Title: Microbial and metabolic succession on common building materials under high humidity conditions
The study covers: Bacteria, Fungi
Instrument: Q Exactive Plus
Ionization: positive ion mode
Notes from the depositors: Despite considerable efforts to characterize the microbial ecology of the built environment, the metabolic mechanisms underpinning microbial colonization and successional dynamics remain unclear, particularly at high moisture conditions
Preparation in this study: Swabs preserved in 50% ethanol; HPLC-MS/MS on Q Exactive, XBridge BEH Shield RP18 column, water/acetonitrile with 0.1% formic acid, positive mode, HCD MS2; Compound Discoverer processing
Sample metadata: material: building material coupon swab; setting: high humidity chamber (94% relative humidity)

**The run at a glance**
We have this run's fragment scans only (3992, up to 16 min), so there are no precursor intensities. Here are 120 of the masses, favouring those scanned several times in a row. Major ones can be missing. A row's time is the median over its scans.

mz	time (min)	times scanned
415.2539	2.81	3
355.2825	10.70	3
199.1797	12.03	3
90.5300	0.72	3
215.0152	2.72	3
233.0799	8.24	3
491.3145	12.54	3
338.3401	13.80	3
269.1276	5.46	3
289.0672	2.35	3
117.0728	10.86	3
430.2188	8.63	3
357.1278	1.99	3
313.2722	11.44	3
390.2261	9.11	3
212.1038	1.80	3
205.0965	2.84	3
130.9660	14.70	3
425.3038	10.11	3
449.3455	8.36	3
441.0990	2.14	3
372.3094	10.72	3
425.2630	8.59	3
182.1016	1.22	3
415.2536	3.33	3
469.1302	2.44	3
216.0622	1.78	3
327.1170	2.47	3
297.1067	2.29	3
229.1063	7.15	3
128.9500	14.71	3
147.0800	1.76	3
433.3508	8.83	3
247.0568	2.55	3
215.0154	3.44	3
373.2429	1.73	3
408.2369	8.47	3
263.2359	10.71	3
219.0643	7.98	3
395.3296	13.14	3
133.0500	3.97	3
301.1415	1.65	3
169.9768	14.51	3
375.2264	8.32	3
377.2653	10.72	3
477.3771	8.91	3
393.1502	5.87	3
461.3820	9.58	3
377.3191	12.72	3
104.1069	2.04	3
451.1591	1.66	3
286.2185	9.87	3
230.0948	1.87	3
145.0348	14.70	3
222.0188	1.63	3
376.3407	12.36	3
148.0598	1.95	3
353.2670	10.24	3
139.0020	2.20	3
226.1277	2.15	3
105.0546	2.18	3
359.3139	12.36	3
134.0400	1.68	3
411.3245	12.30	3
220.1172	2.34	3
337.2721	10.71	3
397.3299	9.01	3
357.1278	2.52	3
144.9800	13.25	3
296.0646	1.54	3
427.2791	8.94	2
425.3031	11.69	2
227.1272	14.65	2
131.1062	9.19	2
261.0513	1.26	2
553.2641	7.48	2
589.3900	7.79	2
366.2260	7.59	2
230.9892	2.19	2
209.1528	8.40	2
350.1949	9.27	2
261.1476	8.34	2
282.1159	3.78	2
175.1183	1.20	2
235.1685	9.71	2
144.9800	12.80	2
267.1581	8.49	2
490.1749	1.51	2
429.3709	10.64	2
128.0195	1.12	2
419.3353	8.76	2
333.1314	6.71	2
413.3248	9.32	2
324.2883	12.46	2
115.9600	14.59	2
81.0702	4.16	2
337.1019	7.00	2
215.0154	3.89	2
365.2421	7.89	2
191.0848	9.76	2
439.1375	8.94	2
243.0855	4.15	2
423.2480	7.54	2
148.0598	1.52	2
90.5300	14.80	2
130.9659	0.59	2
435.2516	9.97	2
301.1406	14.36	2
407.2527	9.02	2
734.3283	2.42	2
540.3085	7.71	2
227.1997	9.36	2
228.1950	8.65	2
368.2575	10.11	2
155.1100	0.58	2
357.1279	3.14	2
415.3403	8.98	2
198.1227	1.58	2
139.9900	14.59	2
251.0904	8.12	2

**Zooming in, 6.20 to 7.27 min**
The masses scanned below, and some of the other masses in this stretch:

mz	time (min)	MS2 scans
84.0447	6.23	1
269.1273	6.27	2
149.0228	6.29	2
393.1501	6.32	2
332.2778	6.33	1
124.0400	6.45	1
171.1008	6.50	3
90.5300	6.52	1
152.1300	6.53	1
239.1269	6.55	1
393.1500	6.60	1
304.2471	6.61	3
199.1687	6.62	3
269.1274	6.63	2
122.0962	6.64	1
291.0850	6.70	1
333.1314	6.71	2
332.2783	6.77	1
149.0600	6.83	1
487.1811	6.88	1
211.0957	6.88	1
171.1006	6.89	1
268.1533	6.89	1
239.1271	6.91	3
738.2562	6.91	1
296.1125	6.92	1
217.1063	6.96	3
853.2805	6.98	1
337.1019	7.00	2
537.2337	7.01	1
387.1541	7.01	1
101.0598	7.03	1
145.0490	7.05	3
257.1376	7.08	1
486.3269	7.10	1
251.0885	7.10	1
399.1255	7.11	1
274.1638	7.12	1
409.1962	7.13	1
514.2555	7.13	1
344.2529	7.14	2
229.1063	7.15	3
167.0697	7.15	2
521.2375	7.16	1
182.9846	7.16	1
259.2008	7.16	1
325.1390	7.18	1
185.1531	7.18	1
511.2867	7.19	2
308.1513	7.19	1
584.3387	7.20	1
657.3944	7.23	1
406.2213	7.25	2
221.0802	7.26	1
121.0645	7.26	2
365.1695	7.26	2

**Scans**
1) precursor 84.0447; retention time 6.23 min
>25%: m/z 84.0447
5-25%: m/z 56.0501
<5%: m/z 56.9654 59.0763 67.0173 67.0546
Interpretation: Losses from the precursor: CO to 56.0501. Best ion formula, uncertain: C4H6NO+. Confidence 0.77.

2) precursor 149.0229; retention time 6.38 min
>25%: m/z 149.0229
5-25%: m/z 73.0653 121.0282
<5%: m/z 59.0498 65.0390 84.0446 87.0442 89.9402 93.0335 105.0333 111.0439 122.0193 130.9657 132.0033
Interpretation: The ion is C8H5O3+. Confidence 1.00.

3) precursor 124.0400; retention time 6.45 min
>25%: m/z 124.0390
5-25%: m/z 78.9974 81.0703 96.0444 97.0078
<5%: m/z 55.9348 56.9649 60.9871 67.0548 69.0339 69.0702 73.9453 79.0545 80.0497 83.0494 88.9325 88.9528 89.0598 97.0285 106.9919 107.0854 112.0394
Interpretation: Losses from the precursor: HCN to 97.0285, CO to 96.0444, CO2 to 80.0497. Likely formula C6H5NO2 ([M+H]+, ion C6H6NO2+).

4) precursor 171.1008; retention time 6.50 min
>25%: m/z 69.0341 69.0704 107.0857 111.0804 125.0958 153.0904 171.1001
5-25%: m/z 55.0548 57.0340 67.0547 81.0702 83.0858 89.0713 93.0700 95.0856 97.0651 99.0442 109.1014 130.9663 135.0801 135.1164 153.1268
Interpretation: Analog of 6-[(2Z)-pent-2-en-1-yl]oxan-2-one (CCC=CCC1CCCC(=O)O1); mass difference +1.9793, +O -CH2. Ion C9H15O3+, neutral C9H14O3. The formula is firmer than the structure.

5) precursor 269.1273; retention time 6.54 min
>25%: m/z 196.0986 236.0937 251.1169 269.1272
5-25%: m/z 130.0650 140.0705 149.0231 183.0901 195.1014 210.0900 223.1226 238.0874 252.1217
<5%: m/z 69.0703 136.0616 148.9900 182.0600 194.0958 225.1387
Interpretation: Likely formula C16H16N2O2 ([M+H]+, ion C16H17N2O2+). Confidence 0.86.
Ranked candidates for C16H16N2O2 [M+H]+: Rugulovasine B, CNC1Cc2c[nH]c3cccc(c23)C12C=C(C)C(=O)O2, p=0.48; CC1=CC2(O)c3cccc4[nH]cc(c34)CC2N(C)C1=O, p=0.17; something else, p=0.35

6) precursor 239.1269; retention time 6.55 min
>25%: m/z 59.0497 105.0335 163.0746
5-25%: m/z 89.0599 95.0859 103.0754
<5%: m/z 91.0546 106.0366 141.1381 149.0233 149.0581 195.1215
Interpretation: Likely formula C13H18O4 ([M+H]+, ion C13H19O4+). Confidence 0.99.
Ranked candidates for C13H18O4 [M+H]+: 2-[2-(2-methoxyethoxy)ethoxy]-1-phenylethanone, COCCOCCOCC(=O)c1ccccc1, p=0.14; 1-(2-hydroxypropoxy)propan-2-yl benzoate, CC(O)COCC(C)OC(=O)c1ccccc1, p=0.09; something else, p=0.77

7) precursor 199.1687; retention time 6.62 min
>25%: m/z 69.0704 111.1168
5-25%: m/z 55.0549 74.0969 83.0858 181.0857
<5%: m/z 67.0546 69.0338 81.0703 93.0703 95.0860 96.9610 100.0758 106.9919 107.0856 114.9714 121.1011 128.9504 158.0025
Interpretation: The ion is C12H23O2+. Confidence 1.00.

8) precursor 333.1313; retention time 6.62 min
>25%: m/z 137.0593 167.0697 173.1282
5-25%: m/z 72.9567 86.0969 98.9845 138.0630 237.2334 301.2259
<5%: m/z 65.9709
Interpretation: The ion at 167.0697 would be the monomer if this is a proton-bound dimer. Small ions: 173.1282 C8H17N2O2+, 86.0969 C5H12N+. Formula: undetermined. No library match.

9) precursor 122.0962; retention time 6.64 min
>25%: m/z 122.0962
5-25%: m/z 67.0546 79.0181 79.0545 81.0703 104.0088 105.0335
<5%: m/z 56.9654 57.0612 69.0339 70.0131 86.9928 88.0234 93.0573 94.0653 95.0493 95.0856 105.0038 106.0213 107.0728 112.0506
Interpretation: The ion is C8H12N+. Confidence 0.93.

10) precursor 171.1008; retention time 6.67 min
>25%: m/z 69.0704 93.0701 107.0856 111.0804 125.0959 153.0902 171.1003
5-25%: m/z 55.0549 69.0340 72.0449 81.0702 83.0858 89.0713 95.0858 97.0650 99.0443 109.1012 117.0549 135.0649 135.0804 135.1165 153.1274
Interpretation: Likely formula C9H14O3 ([M+H]+, ion C9H15O3+). Confidence 0.93.
Ranked candidates for C9H14O3 [M+H]+: 4-hydroxybut-2-enyl 2-methylbut-2-enoate, CC=C(C)C(=O)OCC=CCO, p=0.18; [(Z)-hex-2-enyl] 2-oxopropanoate, CCCC=CCOC(=O)C(C)=O, p=0.04; something else, p=0.78

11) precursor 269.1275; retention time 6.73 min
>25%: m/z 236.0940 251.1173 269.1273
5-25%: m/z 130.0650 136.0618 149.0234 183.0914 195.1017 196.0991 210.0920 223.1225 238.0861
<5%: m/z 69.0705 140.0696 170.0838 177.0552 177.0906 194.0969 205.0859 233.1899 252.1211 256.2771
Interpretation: Likely formula C16H16N2O2 ([M+H]+, ion C16H17N2O2+). Confidence 0.85.
Ranked candidates for C16H16N2O2 [M+H]+: Rugulovasine B, CNC1Cc2c[nH]c3cccc(c23)C12C=C(C)C(=O)O2, p=0.48; CC1=CC2(O)c3cccc4[nH]cc(c34)CC2N(C)C1=O, p=0.17; something else, p=0.35

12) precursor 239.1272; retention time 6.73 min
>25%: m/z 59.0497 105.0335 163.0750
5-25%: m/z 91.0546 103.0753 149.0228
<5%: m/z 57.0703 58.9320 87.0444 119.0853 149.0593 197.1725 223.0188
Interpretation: Likely formula C13H18O4 ([M+H]+, ion C13H19O4+). Confidence 0.99.
Ranked candidates for C13H18O4 [M+H]+: 2-[2-(2-methoxyethoxy)ethoxy]-1-phenylethanone, COCCOCCOCC(=O)c1ccccc1, p=0.14; 1-(2-hydroxypropoxy)propan-2-yl benzoate, CC(O)COCC(C)OC(=O)c1ccccc1, p=0.09; something else, p=0.77

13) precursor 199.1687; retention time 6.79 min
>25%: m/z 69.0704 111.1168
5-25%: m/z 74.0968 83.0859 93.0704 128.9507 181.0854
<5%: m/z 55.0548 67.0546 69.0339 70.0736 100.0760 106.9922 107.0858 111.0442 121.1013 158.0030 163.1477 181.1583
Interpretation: The ion is C12H23O2+. Confidence 1.00.

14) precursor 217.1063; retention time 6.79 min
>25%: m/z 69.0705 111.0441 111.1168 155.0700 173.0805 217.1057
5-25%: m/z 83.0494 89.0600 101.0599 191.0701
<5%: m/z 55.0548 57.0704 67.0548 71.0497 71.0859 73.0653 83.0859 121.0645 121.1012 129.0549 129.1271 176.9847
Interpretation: The ion is C10H17O5+. Confidence 0.93.

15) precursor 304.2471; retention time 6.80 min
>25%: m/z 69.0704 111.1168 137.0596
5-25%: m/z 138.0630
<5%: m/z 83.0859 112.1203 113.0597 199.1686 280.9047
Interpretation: The ion is C16H34NO4+. Confidence 1.00. Likely class: Carboxylic acids and derivatives.

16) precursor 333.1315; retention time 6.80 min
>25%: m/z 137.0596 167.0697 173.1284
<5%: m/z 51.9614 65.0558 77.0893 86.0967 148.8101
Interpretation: The ion is C18H21O6+. Confidence 0.98.

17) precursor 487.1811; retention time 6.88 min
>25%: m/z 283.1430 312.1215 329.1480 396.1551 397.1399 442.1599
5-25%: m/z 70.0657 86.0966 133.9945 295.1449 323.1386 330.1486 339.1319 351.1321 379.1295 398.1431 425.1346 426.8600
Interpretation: Losses from the precursor: CH3NO to 442.1599. Small ions: 86.0966 C5H12N+, 70.0657 C4H8N+. Formula: undetermined. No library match.

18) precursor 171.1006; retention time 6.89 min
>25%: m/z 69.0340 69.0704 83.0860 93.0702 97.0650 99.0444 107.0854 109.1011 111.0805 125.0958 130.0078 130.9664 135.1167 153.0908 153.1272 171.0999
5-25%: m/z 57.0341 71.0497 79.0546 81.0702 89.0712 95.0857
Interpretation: Likely formula C9H14O3 ([M+H]+, ion C9H15O3+). Confidence 0.92.
Ranked candidates for C9H14O3 [M+H]+: 4-hydroxybut-2-enyl 2-methylbut-2-enoate, CC=C(C)C(=O)OCC=CCO, p=0.18; [(Z)-hex-2-enyl] 2-oxopropanoate, CCCC=CCOC(=O)C(C)=O, p=0.04; something else, p=0.78

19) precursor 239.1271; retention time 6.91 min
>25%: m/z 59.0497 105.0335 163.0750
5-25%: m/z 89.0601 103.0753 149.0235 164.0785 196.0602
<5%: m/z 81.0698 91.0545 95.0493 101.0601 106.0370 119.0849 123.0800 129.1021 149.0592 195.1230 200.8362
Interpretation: Likely formula C13H18O4 ([M+H]+, ion C13H19O4+). Confidence 0.99.
Ranked candidates for C13H18O4 [M+H]+: 2-[2-(2-methoxyethoxy)ethoxy]-1-phenylethanone, COCCOCCOCC(=O)c1ccccc1, p=0.14; 1-(2-hydroxypropoxy)propan-2-yl benzoate, CC(O)COCC(C)OC(=O)c1ccccc1, p=0.09; something else, p=0.77

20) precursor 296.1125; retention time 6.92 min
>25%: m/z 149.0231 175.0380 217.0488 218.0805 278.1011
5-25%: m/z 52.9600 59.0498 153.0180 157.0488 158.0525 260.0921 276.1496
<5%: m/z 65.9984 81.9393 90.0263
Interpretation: Losses from the precursor: 2 H2O to 260.0921. Small ions: 59.0498 C3H7O+. Formula: undetermined. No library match.

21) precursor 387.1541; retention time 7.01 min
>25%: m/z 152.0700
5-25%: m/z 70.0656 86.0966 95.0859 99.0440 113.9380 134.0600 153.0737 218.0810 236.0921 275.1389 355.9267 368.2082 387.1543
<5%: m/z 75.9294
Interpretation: Best ion formula, uncertain: C15H28N2NaO6S+. This ion alone may not settle the call. Confidence 0.50.

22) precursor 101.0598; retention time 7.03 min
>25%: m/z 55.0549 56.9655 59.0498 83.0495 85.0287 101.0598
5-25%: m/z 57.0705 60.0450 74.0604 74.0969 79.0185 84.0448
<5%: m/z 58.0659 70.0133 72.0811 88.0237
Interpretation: Likely formula C5H8O2 ([M+H]+, ion C5H9O2+). Confidence 0.99.
Ranked candidates for C5H8O2 [M+H]+: Acetylacetone, CC(=O)CC(C)=O, p=0.19; 4-Oxopentanal, CC(=O)CCC=O, p=0.10; Glutaraldehyde, O=CCCCC=O, p=0.09; something else, p=0.62

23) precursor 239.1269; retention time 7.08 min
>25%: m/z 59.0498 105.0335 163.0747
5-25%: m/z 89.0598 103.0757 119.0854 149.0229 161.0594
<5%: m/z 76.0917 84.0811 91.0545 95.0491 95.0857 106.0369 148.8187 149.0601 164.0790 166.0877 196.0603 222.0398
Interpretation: Likely formula C13H18O4 ([M+H]+, ion C13H19O4+). Confidence 0.99.
Ranked candidates for C13H18O4 [M+H]+: 2-[2-(2-methoxyethoxy)ethoxy]-1-phenylethanone, COCCOCCOCC(=O)c1ccccc1, p=0.14; 1-(2-hydroxypropoxy)propan-2-yl benzoate, CC(O)COCC(C)OC(=O)c1ccccc1, p=0.09; something else, p=0.77

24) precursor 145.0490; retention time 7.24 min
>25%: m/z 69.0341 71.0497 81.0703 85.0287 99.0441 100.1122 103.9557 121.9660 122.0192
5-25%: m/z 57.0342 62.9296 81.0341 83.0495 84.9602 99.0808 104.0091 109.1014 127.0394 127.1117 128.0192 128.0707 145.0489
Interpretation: Losses from the precursor: CH2O2 to 99.0441, C2H4O2 to 85.0287, C2H2O3 to 71.0497. The ion is C6H9O4+. Some main peaks are unassigned, so the spectrum may be mixed.

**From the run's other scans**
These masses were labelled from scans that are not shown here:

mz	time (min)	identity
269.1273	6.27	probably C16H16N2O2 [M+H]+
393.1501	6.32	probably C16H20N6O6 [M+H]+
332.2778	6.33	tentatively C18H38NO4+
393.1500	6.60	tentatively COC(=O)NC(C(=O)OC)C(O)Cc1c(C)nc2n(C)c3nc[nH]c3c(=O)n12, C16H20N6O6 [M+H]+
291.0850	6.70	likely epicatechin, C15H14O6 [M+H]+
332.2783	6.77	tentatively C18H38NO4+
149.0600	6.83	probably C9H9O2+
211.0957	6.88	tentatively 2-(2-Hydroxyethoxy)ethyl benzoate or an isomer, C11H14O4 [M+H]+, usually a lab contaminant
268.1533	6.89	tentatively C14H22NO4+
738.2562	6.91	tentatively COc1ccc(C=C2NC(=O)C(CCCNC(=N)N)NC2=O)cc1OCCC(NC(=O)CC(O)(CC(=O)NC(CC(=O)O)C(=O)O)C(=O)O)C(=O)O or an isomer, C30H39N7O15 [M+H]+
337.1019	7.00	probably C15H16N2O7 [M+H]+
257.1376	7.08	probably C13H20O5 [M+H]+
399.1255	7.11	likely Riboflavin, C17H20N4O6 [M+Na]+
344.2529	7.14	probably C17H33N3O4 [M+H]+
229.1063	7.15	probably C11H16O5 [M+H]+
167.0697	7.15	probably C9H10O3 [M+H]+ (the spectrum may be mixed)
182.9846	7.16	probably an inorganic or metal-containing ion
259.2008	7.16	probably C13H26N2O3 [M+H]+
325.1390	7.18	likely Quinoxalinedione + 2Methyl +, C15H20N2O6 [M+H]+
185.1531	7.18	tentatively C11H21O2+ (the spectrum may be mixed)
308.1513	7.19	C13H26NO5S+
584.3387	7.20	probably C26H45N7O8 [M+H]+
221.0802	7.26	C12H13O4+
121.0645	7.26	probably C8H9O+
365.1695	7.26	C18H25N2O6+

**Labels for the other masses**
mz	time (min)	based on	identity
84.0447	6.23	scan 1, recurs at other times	tentatively C4H6NO+ (perhaps background, or a peak's tail)
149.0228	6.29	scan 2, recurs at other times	C8H5O3+ (perhaps background, or a peak's tail)
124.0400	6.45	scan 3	probably C6H5NO2 [M+H]+
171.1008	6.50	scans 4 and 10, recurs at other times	probably C9H14O3 [M+H]+ (perhaps background, or a peak's tail)
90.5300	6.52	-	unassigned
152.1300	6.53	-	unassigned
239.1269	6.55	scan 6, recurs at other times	probably C13H18O4 [M+H]+ (perhaps background, or a peak's tail)
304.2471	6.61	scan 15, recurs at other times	C16H34NO4+ (perhaps background, or a peak's tail)
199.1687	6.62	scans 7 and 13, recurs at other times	C12H23O2+ (perhaps background, or a peak's tail)
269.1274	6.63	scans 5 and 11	probably C16H16N2O2 [M+H]+
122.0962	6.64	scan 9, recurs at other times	C8H12N+ (perhaps background, or a peak's tail)
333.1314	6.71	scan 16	C18H21O6+
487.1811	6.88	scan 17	unassigned
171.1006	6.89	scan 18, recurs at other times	probably C9H14O3 [M+H]+ (perhaps background, or a peak's tail)
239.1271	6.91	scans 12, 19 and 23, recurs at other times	probably C13H18O4 [M+H]+ (perhaps background, or a peak's tail)
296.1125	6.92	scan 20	unassigned
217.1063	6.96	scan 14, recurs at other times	C10H17O5+ (perhaps background, or a peak's tail)
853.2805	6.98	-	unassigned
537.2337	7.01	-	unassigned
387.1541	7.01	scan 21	tentatively C15H28N2NaO6S+
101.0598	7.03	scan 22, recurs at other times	probably C5H8O2 [M+H]+ (perhaps background, or a peak's tail)
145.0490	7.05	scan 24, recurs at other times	probably C6H9O4+ (the spectrum may be mixed) (perhaps background, or a peak's tail)
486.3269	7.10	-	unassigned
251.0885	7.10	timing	probably [M+Na]+ of the molecule that gives 229.1063 (C11H16O5)
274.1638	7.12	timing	probably [M+NH4]+ of the molecule that gives 257.1376 (C13H20O5)
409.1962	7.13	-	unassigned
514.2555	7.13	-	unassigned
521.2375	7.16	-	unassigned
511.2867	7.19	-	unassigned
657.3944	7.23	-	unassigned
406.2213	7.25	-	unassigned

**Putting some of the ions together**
- At 7.08 min, 2 masses probably come from one molecule, C13H20O5: 257.1376 [M+H]+ and 274.1638 [M+NH4]+.
- At 7.15 min, 2 masses probably come from one molecule, C11H16O5: 229.1063 [M+H]+ and 251.0885 [M+Na]+.